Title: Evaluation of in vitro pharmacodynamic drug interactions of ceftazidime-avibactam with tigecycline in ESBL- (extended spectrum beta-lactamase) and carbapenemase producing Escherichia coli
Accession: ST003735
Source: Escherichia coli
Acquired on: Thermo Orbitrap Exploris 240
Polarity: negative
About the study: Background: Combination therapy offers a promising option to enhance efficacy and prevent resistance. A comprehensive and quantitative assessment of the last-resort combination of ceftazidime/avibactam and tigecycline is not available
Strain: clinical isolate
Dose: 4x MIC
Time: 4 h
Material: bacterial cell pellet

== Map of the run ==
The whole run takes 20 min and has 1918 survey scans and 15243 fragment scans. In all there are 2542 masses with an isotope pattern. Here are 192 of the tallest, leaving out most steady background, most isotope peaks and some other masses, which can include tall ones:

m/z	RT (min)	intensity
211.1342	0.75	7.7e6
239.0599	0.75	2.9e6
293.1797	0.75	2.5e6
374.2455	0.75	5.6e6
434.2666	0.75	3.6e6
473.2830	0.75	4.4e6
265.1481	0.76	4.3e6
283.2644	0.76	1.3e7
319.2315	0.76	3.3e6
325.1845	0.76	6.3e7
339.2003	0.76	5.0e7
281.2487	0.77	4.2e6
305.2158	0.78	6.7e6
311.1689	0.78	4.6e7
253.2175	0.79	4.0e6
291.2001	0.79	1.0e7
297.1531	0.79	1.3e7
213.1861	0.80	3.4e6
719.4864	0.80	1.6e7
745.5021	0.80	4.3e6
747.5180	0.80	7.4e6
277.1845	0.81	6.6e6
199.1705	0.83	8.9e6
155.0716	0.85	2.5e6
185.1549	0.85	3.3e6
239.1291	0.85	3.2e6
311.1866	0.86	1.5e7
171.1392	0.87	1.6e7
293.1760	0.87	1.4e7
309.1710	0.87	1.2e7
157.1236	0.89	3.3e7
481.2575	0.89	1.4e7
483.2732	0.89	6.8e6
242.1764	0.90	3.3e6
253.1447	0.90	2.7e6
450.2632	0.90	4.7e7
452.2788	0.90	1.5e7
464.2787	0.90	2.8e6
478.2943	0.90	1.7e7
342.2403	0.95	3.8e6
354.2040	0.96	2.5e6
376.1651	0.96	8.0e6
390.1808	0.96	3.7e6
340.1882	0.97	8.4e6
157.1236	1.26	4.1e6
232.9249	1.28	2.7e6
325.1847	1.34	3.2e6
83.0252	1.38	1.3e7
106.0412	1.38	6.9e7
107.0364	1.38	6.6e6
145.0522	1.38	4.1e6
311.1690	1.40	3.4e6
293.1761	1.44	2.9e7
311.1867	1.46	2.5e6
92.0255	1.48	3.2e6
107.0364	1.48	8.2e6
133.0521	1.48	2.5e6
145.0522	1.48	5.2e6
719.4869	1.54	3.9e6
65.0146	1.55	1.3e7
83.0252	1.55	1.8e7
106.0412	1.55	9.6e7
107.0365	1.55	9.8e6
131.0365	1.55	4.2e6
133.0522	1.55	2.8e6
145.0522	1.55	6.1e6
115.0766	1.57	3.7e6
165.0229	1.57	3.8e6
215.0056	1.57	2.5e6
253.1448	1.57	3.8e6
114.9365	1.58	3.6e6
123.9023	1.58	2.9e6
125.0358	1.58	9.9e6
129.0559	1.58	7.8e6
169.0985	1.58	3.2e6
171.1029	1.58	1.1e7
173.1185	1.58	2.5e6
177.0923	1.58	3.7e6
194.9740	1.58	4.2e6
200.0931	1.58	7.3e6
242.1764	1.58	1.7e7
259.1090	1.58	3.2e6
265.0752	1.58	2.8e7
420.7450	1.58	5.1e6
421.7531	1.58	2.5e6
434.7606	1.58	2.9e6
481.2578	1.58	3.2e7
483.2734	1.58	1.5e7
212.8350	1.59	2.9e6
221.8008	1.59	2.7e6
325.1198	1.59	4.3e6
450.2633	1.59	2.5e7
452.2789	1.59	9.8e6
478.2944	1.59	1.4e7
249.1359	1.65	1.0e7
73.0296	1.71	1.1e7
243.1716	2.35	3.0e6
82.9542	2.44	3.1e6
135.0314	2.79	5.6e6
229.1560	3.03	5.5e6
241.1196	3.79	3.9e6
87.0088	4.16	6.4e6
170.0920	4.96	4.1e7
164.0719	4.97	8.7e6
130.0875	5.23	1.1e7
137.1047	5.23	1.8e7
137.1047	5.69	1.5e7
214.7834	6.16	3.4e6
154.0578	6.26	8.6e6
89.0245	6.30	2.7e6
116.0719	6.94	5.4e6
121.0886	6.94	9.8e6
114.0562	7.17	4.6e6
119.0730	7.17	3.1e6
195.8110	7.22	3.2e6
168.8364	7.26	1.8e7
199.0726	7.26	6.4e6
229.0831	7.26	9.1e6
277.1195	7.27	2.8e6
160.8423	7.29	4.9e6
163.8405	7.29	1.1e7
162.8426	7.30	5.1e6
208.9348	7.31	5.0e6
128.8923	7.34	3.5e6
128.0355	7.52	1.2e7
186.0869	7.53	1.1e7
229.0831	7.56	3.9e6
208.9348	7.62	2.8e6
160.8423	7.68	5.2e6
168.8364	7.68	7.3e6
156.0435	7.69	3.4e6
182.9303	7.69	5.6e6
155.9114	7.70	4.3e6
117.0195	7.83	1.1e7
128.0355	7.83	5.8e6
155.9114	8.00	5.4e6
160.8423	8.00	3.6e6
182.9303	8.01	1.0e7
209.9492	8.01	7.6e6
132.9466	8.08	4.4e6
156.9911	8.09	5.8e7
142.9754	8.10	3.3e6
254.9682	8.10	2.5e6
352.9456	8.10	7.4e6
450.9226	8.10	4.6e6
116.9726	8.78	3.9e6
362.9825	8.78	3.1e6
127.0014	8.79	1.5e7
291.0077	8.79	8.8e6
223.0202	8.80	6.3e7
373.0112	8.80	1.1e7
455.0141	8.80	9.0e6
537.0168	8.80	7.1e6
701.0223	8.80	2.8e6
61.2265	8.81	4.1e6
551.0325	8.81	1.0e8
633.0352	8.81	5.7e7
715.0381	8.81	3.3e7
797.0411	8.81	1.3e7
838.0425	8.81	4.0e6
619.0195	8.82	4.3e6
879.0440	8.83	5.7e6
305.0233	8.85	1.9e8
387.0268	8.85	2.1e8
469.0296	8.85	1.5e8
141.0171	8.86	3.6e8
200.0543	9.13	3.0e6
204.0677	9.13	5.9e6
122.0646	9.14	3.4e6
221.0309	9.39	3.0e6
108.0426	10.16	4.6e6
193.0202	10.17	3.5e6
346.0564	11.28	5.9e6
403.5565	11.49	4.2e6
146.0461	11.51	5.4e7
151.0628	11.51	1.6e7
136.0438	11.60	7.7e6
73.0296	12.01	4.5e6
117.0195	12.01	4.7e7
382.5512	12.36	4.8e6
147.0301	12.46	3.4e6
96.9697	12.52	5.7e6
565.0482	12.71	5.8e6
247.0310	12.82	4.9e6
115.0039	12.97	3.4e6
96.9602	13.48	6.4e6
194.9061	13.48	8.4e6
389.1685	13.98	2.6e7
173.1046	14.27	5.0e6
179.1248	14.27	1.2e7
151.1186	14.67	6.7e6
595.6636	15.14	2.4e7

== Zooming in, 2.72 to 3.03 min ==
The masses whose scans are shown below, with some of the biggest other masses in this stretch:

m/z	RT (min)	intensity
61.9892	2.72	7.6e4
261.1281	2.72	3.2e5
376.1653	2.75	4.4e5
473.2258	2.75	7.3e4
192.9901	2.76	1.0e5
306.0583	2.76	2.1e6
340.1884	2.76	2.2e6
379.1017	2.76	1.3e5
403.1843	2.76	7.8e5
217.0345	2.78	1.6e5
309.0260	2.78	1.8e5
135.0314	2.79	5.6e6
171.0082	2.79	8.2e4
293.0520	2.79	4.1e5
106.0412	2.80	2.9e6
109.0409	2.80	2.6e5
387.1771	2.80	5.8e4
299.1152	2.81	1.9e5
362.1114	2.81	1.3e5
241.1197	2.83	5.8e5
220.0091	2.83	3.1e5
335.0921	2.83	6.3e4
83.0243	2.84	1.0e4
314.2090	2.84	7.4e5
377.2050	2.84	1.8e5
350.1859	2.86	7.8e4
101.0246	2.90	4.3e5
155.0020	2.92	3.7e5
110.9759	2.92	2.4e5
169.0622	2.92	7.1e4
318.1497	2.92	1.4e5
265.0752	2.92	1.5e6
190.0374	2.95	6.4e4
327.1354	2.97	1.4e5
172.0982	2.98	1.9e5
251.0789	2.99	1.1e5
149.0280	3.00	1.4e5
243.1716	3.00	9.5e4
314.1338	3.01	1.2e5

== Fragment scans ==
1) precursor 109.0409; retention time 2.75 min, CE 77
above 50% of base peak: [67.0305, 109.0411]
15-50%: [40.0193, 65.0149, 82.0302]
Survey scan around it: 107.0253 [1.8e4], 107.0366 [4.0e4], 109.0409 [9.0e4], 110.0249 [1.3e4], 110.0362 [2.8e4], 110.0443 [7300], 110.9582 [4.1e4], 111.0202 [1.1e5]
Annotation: Ion C5H5N2O-, likely [M-H]- of C5H6N2O; structure open.
Candidates for C5H6N2O [M-H]-, with the chance of each: N-[(Z)-2-cyanoethenyl]acetamide, CC(=O)NC=CC#N: 25%; N-(1-cyanoethenyl)acetamide, C=C(C#N)NC(C)=O: 8%; none of these: 67%

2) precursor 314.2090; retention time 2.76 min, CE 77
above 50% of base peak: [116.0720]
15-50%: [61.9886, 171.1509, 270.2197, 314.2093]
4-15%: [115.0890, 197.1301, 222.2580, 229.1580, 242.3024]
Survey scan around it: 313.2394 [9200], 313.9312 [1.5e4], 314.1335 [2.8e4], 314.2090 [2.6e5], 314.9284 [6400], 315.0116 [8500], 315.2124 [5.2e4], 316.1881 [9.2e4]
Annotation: Ion formula C15H28N3O4-; adduct and structure open. Likely class: Polypeptides.

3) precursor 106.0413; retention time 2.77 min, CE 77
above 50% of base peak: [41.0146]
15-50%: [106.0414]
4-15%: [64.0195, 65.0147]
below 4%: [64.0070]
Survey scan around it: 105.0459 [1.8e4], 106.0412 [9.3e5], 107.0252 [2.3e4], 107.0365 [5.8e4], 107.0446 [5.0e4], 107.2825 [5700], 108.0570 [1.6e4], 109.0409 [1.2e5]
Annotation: Ion C5H4N3-, likely [M-H]- of C5H5N3; structure open.
Candidates for C5H5N3 [M-H]-, with the chance of each: 5-ethynyl-1H-imidazol-2-amine, C#Cc1cnc(N)[nH]1: 11%; CC(CC#N)=NC#N (in silico): 4%; none of these: 85%

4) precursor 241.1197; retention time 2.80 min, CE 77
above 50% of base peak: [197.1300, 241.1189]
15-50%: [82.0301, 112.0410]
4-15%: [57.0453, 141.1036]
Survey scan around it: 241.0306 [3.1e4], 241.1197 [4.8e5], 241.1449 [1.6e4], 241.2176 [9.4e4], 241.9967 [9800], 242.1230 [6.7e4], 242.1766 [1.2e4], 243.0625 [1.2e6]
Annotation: Peaks explained: 197.1300 C10H17N2O2-, 141.1036 C7H13N2O-, 112.0410 C5H6NO2-, 82.0301 C4H4NO-, 57.0453 C2H5N2-. Ion C11H17N2O4-, likely [M-H]- of C11H18N2O4; structure open. Likely class: Carboxylic acids and derivatives.
Candidates for C11H18N2O4 [M-H]-, with the chance of each: Pyroglutamylleucine, CC(C)CC(NC(=O)C1CCC(=O)N1)C(=O)O: 41%; PyroglutamylIsoleucine, CCC(C)C(NC(=O)C1CCC(=O)N1)C(=O)O: 28%; 2-[(5-oxopyrrolidine-2-carbonyl)amino]hexanoic acid, CCCCC(NC(=O)C1CCC(=O)N1)C(=O)O: 5%; none of these: 26%

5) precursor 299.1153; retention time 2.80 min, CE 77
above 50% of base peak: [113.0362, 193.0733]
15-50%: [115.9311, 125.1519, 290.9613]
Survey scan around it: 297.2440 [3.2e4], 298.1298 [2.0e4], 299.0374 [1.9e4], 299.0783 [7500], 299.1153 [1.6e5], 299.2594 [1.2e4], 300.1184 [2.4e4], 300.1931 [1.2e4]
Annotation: Ion formula probably C15H15N4O3-.

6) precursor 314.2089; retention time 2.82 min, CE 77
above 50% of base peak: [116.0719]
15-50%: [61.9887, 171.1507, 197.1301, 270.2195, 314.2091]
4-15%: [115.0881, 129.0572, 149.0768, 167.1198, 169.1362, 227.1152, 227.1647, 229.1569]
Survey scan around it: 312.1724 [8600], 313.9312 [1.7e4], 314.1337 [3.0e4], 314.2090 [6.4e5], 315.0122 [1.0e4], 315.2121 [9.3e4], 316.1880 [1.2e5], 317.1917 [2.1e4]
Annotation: Assigned product ions: 270.2195 C14H28N3O2-, 229.1569 C11H21N2O3-, 197.1301 C10H17N2O2-, 171.1507 C9H19N2O-, 116.0719 C5H10NO2-, 115.0881 C5H11N2O-. Ion formula C15H28N3O4-; adduct and structure open. Likely class: Polypeptides.

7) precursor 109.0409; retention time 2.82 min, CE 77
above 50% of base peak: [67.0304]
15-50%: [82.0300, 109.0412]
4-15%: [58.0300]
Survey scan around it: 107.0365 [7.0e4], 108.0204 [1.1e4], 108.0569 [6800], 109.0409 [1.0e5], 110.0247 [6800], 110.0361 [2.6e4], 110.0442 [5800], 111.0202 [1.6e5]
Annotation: Peaks explained: 82.0300 C4H4NO-, 67.0304 C3H3N2-. Ion C5H5N2O-, likely [M-H]- of C5H6N2O; structure open.
Candidates for C5H6N2O [M-H]-, with the chance of each: N-[(Z)-2-cyanoethenyl]acetamide, CC(=O)NC=CC#N: 36%; N-(1-cyanoethenyl)acetamide, C=C(C#N)NC(C)=O: 12%; 1-Acetylimidazole, CC(=O)n1ccnc1: 4%; none of these: 48%

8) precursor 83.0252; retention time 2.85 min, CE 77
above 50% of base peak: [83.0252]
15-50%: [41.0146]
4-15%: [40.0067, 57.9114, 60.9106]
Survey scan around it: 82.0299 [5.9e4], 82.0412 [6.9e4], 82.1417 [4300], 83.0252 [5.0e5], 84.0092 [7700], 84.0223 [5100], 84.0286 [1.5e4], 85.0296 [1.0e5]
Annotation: Ion formula C3H3N2O-; adduct and structure open.
Candidates for C3H4N2O [M-H]-, with the chance of each: 1,3-Dihydroimidazol-2-one, O=c1[nH]cc[nH]1: 28%; 4H-1,3-oxazol-5-imine, N=C1CN=CO1: 5%; Cyanoacetamide, N#CCC(N)=O: 4%; none of these: 63%

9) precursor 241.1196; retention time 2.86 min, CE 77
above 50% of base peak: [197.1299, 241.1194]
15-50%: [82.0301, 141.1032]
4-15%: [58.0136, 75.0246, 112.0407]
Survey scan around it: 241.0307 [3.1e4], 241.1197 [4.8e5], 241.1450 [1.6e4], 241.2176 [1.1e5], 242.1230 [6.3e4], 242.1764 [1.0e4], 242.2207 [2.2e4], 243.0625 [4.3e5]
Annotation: Ion C11H17N2O4-, likely [M-H]- of C11H18N2O4; structure open. Likely class: Carboxylic acids and derivatives.
Candidates for C11H18N2O4 [M-H]-, with the chance of each: Pyroglutamylleucine, CC(C)CC(NC(=O)C1CCC(=O)N1)C(=O)O: 41%; PyroglutamylIsoleucine, CCC(C)C(NC(=O)C1CCC(=O)N1)C(=O)O: 28%; 2-[(5-oxopyrrolidine-2-carbonyl)amino]hexanoic acid, CCCCC(NC(=O)C1CCC(=O)N1)C(=O)O: 5%; none of these: 26%

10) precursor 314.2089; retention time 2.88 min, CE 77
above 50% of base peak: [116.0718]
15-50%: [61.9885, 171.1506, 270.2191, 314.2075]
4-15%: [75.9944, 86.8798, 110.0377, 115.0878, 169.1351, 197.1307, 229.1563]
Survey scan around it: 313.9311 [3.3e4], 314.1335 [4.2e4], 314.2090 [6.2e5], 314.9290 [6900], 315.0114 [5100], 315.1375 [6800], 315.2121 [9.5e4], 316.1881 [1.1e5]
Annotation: Ion formula C15H28N3O4-; adduct and structure open. Likely class: Polypeptides.

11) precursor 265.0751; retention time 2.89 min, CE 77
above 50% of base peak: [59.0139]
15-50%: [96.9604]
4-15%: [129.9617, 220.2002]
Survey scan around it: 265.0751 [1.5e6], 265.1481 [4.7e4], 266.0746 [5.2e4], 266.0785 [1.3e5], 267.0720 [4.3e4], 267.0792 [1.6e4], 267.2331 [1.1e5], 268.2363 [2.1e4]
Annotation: Fragment formulas: 96.9604 HO4S-, 59.0139 C2H3O2-. Ion formula probably C10H17O6S-.

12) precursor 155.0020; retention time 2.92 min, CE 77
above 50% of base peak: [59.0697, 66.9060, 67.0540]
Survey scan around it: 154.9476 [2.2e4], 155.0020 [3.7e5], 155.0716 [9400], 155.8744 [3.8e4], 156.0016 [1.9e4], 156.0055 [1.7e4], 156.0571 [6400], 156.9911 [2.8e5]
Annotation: Ion formula probably C3H7O5S-. This ion alone may not settle the call. Much of the strong signal is not assigned to this ion.

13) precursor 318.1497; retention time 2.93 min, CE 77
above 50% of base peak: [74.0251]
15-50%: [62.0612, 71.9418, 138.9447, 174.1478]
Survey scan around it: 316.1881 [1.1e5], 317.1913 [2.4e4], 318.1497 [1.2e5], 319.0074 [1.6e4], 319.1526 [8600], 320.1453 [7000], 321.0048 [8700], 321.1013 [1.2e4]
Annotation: Fragments: 74.0251 C2H4NO2-, 62.0612 C2H8NO-. Ion formula probably C13H24N3O4S-.

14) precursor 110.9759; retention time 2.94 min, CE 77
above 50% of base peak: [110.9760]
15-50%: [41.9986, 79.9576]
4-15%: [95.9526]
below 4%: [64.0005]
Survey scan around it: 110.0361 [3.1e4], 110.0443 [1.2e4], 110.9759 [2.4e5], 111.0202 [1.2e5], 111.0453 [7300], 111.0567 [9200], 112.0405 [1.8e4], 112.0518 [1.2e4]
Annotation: [M-H]- of CH4O4S, probably Methyl bisulfate, COS(=O)(=O)O. Likely class: Organic sulfuric acids and derivatives.
Candidates for CH4O4S [M-H]-, with the chance of each: Methyl bisulfate, COS(=O)(=O)O: 80%; none of these: 20%

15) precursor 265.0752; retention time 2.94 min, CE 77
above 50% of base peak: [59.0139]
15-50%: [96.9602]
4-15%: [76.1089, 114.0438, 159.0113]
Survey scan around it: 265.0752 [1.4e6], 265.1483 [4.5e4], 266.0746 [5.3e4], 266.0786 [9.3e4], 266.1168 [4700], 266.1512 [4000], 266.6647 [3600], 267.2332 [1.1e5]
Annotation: Ion formula probably C10H17O6S-.

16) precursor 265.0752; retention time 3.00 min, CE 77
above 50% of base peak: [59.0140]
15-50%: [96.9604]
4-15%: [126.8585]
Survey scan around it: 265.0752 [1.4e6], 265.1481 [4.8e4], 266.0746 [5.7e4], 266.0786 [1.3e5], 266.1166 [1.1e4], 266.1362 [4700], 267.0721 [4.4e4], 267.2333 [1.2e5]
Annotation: Ion formula probably C10H17O6S-.

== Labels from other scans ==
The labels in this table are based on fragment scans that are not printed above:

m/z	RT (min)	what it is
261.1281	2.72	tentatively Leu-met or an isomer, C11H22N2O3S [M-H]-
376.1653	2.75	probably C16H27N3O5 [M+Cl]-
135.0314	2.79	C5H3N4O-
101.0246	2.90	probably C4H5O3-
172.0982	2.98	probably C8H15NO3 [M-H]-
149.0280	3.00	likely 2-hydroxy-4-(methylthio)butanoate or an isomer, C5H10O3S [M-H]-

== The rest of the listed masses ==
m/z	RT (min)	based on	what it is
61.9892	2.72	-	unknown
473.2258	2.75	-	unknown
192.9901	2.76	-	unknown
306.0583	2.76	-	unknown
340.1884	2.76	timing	probably [M-H]- of the molecule that gives 376.1653 (C16H27N3O5)
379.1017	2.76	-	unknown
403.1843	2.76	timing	probably [M+NO3]- of the molecule that gives 376.1653 (C16H27N3O5)
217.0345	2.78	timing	probably [M-H+CH3COONa]- of the molecule that gives 135.0314 (C5H4N4O)
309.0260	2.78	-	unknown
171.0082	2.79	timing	probably [M+Cl]- of the molecule that gives 135.0314 (C5H4N4O)
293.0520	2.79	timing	probably [2M+Na-2H]- of the molecule that gives 135.0314 (C5H4N4O)
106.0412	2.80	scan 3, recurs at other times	probably C5H5N3 [M-H]- (perhaps background, or a peak's tail)
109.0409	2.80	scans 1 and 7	probably C5H6N2O [M-H]-
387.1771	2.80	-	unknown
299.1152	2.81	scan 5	tentatively C15H15N4O3-, which with 335.0921 and 362.1114 fits [M-H]- of C15H16N4O3
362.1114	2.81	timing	probably [M+NO3]- of the molecule that gives 299.1152 (tentatively C15H16N4O3)
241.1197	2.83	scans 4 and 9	probably C11H18N2O4 [M-H]-
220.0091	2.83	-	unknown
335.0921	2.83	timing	probably [M+Cl]- of the molecule that gives 299.1152 (tentatively C15H16N4O3)
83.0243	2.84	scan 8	C3H3N2O-
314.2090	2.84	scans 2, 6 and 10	C15H28N3O4-, which with 350.1859 and 377.2050 fits [M-H]- of C15H29N3O4
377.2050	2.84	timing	probably [M+NO3]- of the molecule that gives 314.2090 (C15H29N3O4)
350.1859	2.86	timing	probably [M+Cl]- of the molecule that gives 314.2090 (C15H29N3O4)
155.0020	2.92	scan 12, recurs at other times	tentatively C3H7O5S- (the spectrum may be mixed) (perhaps background, or a peak's tail)
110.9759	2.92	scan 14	likely Methyl bisulfate, CH4O4S [M-H]-
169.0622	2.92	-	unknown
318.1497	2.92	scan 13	tentatively C13H24N3O4S-
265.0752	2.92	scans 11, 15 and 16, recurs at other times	tentatively C10H17O6S- (perhaps background, or a peak's tail)
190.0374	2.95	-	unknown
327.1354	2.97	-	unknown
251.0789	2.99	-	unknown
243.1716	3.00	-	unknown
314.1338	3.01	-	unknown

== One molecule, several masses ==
- At 2.75 min, 3 masses probably come from one molecule, C16H27N3O5: 376.1653 [M+Cl]-, 340.1884 [M-H]- and 403.1843 [M+NO3]-.
- At 2.79 min, 4 masses probably come from one molecule, C5H4N4O: 135.0314 [M-H]-, 171.0082 [M+Cl]-, 217.0345 [M-H+CH3COONa]- and 293.0520 [2M+Na-2H]-.
- At 2.81 min, 3 masses probably come from one molecule, C15H16N4O3: 299.1152 [M-H]-, 335.0921 [M+Cl]- and 362.1114 [M+NO3]-.
- At 2.84 min, 3 masses probably come from one molecule, C15H29N3O4: 314.2090 [M-H]-, 350.1859 [M+Cl]- and 377.2050 [M+NO3]-.